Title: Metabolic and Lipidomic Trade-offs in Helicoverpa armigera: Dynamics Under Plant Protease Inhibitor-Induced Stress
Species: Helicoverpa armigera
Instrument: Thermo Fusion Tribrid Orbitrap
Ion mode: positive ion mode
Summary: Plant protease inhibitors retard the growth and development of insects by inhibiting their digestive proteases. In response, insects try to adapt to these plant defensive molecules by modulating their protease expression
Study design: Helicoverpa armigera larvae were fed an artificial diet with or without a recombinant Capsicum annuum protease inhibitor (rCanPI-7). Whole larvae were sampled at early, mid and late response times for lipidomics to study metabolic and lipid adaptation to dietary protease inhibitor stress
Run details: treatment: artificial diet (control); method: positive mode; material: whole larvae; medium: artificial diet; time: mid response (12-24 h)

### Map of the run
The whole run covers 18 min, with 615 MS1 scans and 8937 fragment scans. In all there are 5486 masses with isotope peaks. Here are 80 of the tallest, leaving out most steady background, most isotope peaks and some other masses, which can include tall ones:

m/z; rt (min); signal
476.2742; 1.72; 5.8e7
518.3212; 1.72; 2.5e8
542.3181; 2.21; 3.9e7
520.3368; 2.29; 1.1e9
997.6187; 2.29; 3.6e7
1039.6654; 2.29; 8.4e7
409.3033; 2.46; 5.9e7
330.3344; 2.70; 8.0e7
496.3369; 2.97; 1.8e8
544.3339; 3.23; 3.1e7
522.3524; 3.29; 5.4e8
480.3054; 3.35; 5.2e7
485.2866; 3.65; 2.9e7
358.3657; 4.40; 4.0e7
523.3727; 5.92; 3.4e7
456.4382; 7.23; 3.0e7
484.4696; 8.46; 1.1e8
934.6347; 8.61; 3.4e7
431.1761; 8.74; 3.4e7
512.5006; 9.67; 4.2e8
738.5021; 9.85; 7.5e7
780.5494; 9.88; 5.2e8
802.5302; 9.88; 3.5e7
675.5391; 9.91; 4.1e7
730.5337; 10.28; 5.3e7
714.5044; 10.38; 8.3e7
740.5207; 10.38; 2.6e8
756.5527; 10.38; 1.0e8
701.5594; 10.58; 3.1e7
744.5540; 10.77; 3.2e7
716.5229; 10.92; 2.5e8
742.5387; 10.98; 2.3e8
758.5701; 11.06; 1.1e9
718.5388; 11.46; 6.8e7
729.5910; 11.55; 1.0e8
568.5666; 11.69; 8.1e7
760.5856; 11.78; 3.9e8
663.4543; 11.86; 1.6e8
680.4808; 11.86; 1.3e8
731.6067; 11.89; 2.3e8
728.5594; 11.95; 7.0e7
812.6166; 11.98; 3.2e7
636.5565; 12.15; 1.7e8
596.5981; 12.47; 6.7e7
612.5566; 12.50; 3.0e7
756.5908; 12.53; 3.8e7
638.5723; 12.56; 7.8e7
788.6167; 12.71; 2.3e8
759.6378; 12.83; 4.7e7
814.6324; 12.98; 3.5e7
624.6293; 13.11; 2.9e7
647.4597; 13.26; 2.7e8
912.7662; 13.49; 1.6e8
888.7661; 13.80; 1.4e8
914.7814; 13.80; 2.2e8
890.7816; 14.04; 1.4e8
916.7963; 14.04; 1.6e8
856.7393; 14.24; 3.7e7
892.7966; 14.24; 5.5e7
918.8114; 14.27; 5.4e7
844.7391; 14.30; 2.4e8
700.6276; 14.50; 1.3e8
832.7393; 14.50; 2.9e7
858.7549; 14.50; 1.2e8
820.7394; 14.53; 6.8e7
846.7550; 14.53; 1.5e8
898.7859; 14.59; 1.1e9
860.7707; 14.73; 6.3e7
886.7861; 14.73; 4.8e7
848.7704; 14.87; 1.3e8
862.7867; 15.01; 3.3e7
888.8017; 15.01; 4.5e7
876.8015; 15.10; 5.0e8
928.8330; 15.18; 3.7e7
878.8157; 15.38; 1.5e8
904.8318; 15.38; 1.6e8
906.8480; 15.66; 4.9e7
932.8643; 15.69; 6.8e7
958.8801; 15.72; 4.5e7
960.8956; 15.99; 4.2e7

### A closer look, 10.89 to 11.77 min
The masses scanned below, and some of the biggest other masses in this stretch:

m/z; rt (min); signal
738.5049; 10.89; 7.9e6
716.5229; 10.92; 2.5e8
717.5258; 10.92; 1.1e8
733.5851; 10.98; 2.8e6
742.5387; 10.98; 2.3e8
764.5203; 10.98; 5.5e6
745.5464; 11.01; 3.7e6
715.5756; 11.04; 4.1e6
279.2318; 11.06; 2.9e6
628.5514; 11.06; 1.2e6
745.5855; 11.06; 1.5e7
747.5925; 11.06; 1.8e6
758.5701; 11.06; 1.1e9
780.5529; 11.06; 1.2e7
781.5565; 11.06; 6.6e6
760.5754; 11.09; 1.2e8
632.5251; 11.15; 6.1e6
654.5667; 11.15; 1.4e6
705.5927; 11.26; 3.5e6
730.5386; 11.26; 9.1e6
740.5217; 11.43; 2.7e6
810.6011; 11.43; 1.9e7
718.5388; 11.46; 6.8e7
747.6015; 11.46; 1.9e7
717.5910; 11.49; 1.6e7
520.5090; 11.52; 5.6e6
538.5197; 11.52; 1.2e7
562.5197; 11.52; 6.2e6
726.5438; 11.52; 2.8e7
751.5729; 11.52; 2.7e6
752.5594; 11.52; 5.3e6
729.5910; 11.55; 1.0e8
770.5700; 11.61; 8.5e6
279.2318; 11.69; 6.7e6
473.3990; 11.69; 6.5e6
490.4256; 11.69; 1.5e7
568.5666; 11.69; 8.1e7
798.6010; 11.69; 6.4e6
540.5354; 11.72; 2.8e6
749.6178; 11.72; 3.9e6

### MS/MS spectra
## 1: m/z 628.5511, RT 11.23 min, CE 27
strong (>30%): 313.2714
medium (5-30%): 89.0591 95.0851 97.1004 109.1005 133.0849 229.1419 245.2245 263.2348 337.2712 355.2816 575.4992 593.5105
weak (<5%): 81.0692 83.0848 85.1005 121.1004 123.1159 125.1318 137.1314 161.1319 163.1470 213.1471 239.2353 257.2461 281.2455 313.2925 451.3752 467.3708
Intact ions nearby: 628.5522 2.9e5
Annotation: C37H74NO6+; most likely C37H70O6 as [M+NH4]+. No structure assigned.
Fragment ions:
593.5105: C37H69O5+ loss of H2O + NH3
575.4992: C37H67O4+ loss of 2 H2O + NH3
355.2816: C21H39O4+
337.2712: C21H37O3+
313.2714: C19H37O3+
281.2455: C18H33O2+
263.2348: C18H31O+
245.2245: C18H29+
229.1419: C12H21O4+
213.1471: C12H21O3+
123.1159: C9H15+
109.1005: C8H13+
97.1004: C7H13+
95.0851: C7H11+
83.0848: C6H11+
81.0692: C6H9+

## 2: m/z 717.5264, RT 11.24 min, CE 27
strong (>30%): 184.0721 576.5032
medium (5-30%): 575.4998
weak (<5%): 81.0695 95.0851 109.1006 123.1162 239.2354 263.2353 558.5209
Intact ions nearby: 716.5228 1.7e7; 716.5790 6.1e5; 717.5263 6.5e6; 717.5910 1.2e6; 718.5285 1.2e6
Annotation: Composition C39H75NO8P+; not identified further. Class: Glycerophospholipids. The selected precursor is its M+1 isotope peak.

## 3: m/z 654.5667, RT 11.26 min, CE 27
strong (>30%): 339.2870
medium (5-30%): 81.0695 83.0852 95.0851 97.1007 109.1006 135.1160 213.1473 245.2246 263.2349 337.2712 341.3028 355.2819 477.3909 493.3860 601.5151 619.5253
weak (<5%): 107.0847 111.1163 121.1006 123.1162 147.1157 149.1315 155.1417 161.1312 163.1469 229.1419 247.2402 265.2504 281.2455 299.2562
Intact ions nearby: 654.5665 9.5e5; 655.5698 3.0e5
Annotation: Best ion formula, uncertain: C39H76NO6+.
Fragment ions:
619.5253: C39H71O5+ loss of H2O + NH3
601.5151: C39H69O4+ loss of 2 H2O + NH3
355.2819: C21H39O4+
341.3028: C21H41O3+
339.2870: C21H39O3+
337.2712: C21H37O3+
265.2504: C18H33O+
263.2349: C18H31O+
245.2246: C18H29+
229.1419: C12H21O4+
213.1473: C12H21O3+
135.1160: C10H15+
123.1162: C9H15+
121.1006: C9H13+
109.1006: C8H13+
97.1007: C7H13+
95.0851: C7H11+
83.0852: C6H11+
81.0695: C6H9+

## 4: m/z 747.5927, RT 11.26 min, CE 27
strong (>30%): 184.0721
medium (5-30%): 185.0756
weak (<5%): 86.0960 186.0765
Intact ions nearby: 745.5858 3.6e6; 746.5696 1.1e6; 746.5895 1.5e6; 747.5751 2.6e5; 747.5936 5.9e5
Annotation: Likely the lipid SM 36:2;O3 (C41H81N2O7P, [M+H]+). The selected precursor is its M+2 isotope peak.

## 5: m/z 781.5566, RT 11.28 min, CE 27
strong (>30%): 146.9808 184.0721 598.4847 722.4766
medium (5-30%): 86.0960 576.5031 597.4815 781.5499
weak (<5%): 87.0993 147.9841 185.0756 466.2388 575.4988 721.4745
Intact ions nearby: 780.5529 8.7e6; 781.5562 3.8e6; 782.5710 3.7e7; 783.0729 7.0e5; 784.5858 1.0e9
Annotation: Likely the lipid PC 34:2 (C42H80NO8P, [M+Na]+). The selected precursor is its M+1 isotope peak.

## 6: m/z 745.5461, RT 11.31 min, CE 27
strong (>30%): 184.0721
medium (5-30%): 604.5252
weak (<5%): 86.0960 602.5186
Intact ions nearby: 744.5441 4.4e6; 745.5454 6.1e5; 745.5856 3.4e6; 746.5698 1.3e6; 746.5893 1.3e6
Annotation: Candidate ion formulas, none certain: C40H78N2O8P+ 0.09. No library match. The spectrum may be mixed.

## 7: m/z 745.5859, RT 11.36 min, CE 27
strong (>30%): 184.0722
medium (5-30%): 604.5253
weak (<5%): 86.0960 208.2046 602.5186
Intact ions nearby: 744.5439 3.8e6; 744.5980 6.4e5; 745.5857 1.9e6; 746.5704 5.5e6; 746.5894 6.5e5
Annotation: C41H82N2O7P+; most likely C41H81N2O7P as [M+H]+. No structure assigned.
Fragment ions:
604.5253: C38H70NO4+
184.0722: C5H15NO4P+

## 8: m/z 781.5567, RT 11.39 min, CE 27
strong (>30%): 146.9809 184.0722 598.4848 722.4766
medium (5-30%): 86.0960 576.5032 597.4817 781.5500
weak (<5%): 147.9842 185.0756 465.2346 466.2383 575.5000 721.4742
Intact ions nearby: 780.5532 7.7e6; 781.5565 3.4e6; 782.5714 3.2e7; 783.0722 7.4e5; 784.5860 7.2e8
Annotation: Likely the lipid PC 34:2 (C42H80NO8P, [M+Na]+). The selected precursor is its M+1 isotope peak.

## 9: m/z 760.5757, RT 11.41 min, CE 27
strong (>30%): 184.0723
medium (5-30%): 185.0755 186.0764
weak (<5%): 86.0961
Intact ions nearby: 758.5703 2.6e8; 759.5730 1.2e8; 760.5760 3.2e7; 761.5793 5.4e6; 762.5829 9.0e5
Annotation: [M+H]+ of PC 34:2, C42H80NO8P. The selected precursor is its M+2 isotope peak.

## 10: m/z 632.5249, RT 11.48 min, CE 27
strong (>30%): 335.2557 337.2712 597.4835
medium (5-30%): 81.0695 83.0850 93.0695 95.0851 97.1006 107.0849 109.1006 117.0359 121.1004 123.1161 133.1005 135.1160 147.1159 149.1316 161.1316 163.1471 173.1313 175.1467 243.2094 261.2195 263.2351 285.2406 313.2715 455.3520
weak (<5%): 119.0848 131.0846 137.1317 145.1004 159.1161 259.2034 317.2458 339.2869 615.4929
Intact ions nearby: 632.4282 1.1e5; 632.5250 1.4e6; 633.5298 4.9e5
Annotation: Lipid: DG 18:2_18:3 (C39H66O5, [M+NH4]+).
Fragment ions:
597.4835: C39H65O4+ loss of H2O + NH3
339.2869: C21H39O3+
337.2712: C21H37O3+
335.2557: C21H35O3+
317.2458: C21H33O2+
313.2715: C19H37O3+
285.2406: C17H33O3+
263.2351: C18H31O+
261.2195: C18H29O+
243.2094: C18H27+
175.1467: C13H19+
173.1313: C13H17+
163.1471: C12H19+
161.1316: C12H17+
159.1161: C12H15+
149.1316: C11H17+
147.1159: C11H15+
145.1004: C11H13+
135.1160: C10H15+
133.1005: C10H13+
123.1161: C9H15+
121.1004: C9H13+
119.0848: C9H11+
109.1006: C8H13+
107.0849: C8H11+
97.1006: C7H13+
95.0851: C7H11+
93.0695: C7H9+
83.0850: C6H11+
81.0695: C6H9+

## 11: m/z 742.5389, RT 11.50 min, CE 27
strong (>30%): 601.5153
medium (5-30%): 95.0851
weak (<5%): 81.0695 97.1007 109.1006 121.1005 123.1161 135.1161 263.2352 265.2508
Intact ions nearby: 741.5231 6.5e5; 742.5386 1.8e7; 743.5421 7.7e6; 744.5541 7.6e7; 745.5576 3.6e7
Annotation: PE 36:3, C41H76NO8P, [M+H]+; phosphatidylethanolamine by its class-specific fragments. Only the total of carbons and double bonds is known.
Fragment ions:
601.5153: C39H69O4+ loss of C2H8NO4P
265.2508: C18H33O+
95.0851: C7H11+
81.0695: C6H9+

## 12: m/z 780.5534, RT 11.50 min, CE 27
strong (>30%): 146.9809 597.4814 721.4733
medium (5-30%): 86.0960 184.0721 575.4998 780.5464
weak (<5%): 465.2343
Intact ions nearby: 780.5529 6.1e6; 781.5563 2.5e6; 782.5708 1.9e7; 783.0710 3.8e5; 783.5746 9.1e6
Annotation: C42H80NNaO8P+; most likely C42H80NO8P as [M+Na]+. No structure assigned. Class: Glycerophospholipids.
Fragment ions:
780.5464: precursor
721.4733: C39H71NaO8P+ loss of C3H9N
146.9809: C2H5NaO4P+
86.0960: C5H12N+

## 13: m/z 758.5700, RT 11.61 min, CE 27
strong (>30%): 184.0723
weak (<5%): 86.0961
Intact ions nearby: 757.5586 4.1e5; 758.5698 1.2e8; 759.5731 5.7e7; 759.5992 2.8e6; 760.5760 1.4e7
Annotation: Appears at about the same time as scan 12, and the two masses fit one molecule, C42H80NO8P, as [M+Na]+ there and [M+H]+ here. [M+H]+ of PC 34:2, C42H80NO8P.
Fragment ions:
184.0723: C5H15NO4P+

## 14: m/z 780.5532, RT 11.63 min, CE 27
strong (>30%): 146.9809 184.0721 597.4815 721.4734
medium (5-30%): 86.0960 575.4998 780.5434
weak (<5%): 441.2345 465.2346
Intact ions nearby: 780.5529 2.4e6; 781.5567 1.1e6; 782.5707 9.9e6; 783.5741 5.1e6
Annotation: Elutes with scan 13, and together they fit one molecule, C42H80NO8P, as [M+H]+ there and [M+Na]+ here. The ion is then C42H80NNaO8P+.
Fragment ions:
780.5434: precursor
721.4734: C39H71NaO8P+ loss of C3H9N
146.9809: C2H5NaO4P+
86.0960: C5H12N+

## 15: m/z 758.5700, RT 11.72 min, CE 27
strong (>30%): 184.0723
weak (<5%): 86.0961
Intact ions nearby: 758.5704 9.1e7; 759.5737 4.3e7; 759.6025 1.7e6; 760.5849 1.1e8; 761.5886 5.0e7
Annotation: This mass peaks at the same time as that of scan 12, and together they fit one molecule, C42H80NO8P, as [M+Na]+ there and [M+H]+ here. [M+H]+ of PC 34:2, C42H80NO8P.
Fragment ions:
184.0723: C5H15NO4P+

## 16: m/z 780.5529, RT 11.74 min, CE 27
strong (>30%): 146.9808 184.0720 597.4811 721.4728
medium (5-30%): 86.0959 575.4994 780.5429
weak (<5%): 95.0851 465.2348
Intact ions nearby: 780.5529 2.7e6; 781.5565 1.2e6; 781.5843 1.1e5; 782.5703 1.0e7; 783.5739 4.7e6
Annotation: Comes out with scan 13, and together they fit one molecule, C42H80NO8P, as [M+H]+ there and [M+Na]+ here. The ion is then C42H80NNaO8P+.
Fragment ions:
780.5429: precursor
721.4728: C39H71NaO8P+ loss of C3H9N
146.9808: C2H5NaO4P+
86.0959: C5H12N+

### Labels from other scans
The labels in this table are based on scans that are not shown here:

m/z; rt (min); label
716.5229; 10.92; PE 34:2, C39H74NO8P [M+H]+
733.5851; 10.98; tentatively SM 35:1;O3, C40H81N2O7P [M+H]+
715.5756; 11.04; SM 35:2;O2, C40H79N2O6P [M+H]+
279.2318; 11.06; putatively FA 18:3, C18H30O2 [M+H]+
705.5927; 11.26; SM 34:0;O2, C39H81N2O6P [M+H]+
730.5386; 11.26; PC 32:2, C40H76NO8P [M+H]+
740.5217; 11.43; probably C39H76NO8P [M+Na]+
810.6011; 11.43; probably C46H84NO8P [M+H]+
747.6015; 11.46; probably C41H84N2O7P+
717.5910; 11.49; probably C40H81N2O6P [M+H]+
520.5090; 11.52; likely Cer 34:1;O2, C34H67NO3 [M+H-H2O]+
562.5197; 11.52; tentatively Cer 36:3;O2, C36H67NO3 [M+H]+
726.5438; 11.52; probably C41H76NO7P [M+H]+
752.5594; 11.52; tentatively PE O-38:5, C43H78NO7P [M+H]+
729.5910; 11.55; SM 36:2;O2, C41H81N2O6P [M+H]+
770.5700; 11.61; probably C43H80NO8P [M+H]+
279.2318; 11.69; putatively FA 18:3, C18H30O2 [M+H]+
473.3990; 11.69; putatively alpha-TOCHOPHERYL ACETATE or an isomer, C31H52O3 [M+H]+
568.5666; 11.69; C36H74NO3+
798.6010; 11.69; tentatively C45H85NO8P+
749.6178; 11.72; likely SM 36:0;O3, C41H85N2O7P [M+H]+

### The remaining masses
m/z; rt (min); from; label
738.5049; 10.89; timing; probably [M+Na]+ of the molecule that gives 716.5229 (PE 34:2)
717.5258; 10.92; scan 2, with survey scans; probably an isotope peak of 716.5229
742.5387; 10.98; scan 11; PE 36:3, C41H76NO8P [M+H]+
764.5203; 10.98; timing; probably [M+Na]+ of the molecule that gives 742.5387 (PE 36:3)
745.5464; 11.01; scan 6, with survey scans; probably an isotope peak of 742.5387
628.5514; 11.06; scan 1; probably C37H70O6 [M+NH4]+
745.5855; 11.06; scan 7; probably C41H81N2O7P [M+H]+
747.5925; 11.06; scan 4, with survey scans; probably an isotope peak of 745.5855
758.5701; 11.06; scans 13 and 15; PC 34:2, C42H80NO8P [M+H]+
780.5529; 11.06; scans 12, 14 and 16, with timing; probably [M+Na]+ of the molecule that gives 758.5701 (PC 34:2)
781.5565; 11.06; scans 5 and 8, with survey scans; probably an isotope peak of 780.5529
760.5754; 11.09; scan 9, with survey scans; probably an isotope peak of 758.5701
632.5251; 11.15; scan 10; DG 18:2_18:3, C39H66O5 [M+NH4]+
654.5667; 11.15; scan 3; tentatively C39H76NO6+
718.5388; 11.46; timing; probably [M+H]+ of the molecule that gives 740.5217 (C39H76NO8P)
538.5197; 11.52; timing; probably [M+H]+ of the molecule that gives 520.5090 (likely Cer 34:1;O2)
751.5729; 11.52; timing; probably [M+Na]+ of the molecule that gives 729.5910 (SM 36:2;O2)
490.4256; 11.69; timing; probably [M+NH4]+ of the molecule that gives 473.3990 (putatively alpha-TOCHOPHERYL ACETATE or an isomer)
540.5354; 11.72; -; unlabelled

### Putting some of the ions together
- At 10.92 min, 2 masses probably come from one molecule, PE 34:2 (C39H74NO8P): 716.5229 [M+H]+ and 738.5049 [M+Na]+.
- At 10.98 min, 2 masses probably come from one molecule, PE 36:3 (C41H76NO8P): 742.5387 [M+H]+ and 764.5203 [M+Na]+.
- At 11.06 min, 2 masses probably come from one molecule, PC 34:2 (C42H80NO8P): 758.5701 [M+H]+ and 780.5529 [M+Na]+.
- At 11.43 min, 2 masses probably come from one molecule, C39H76NO8P: 740.5217 [M+Na]+ and 718.5388 [M+H]+.
- At 11.52 min, 2 masses probably come from one molecule, likely Cer 34:1;O2 (C34H67NO3): 520.5090 [M+H-H2O]+ and 538.5197 [M+H]+.
- At 11.55 min, 2 masses probably come from one molecule, SM 36:2;O2 (C41H81N2O6P): 729.5910 [M+H]+ and 751.5729 [M+Na]+.
- At 11.69 min, 2 masses probably come from one molecule, putatively alpha-TOCHOPHERYL ACETATE or an isomer (C31H52O3): 473.3990 [M+H]+ and 490.4256 [M+NH4]+.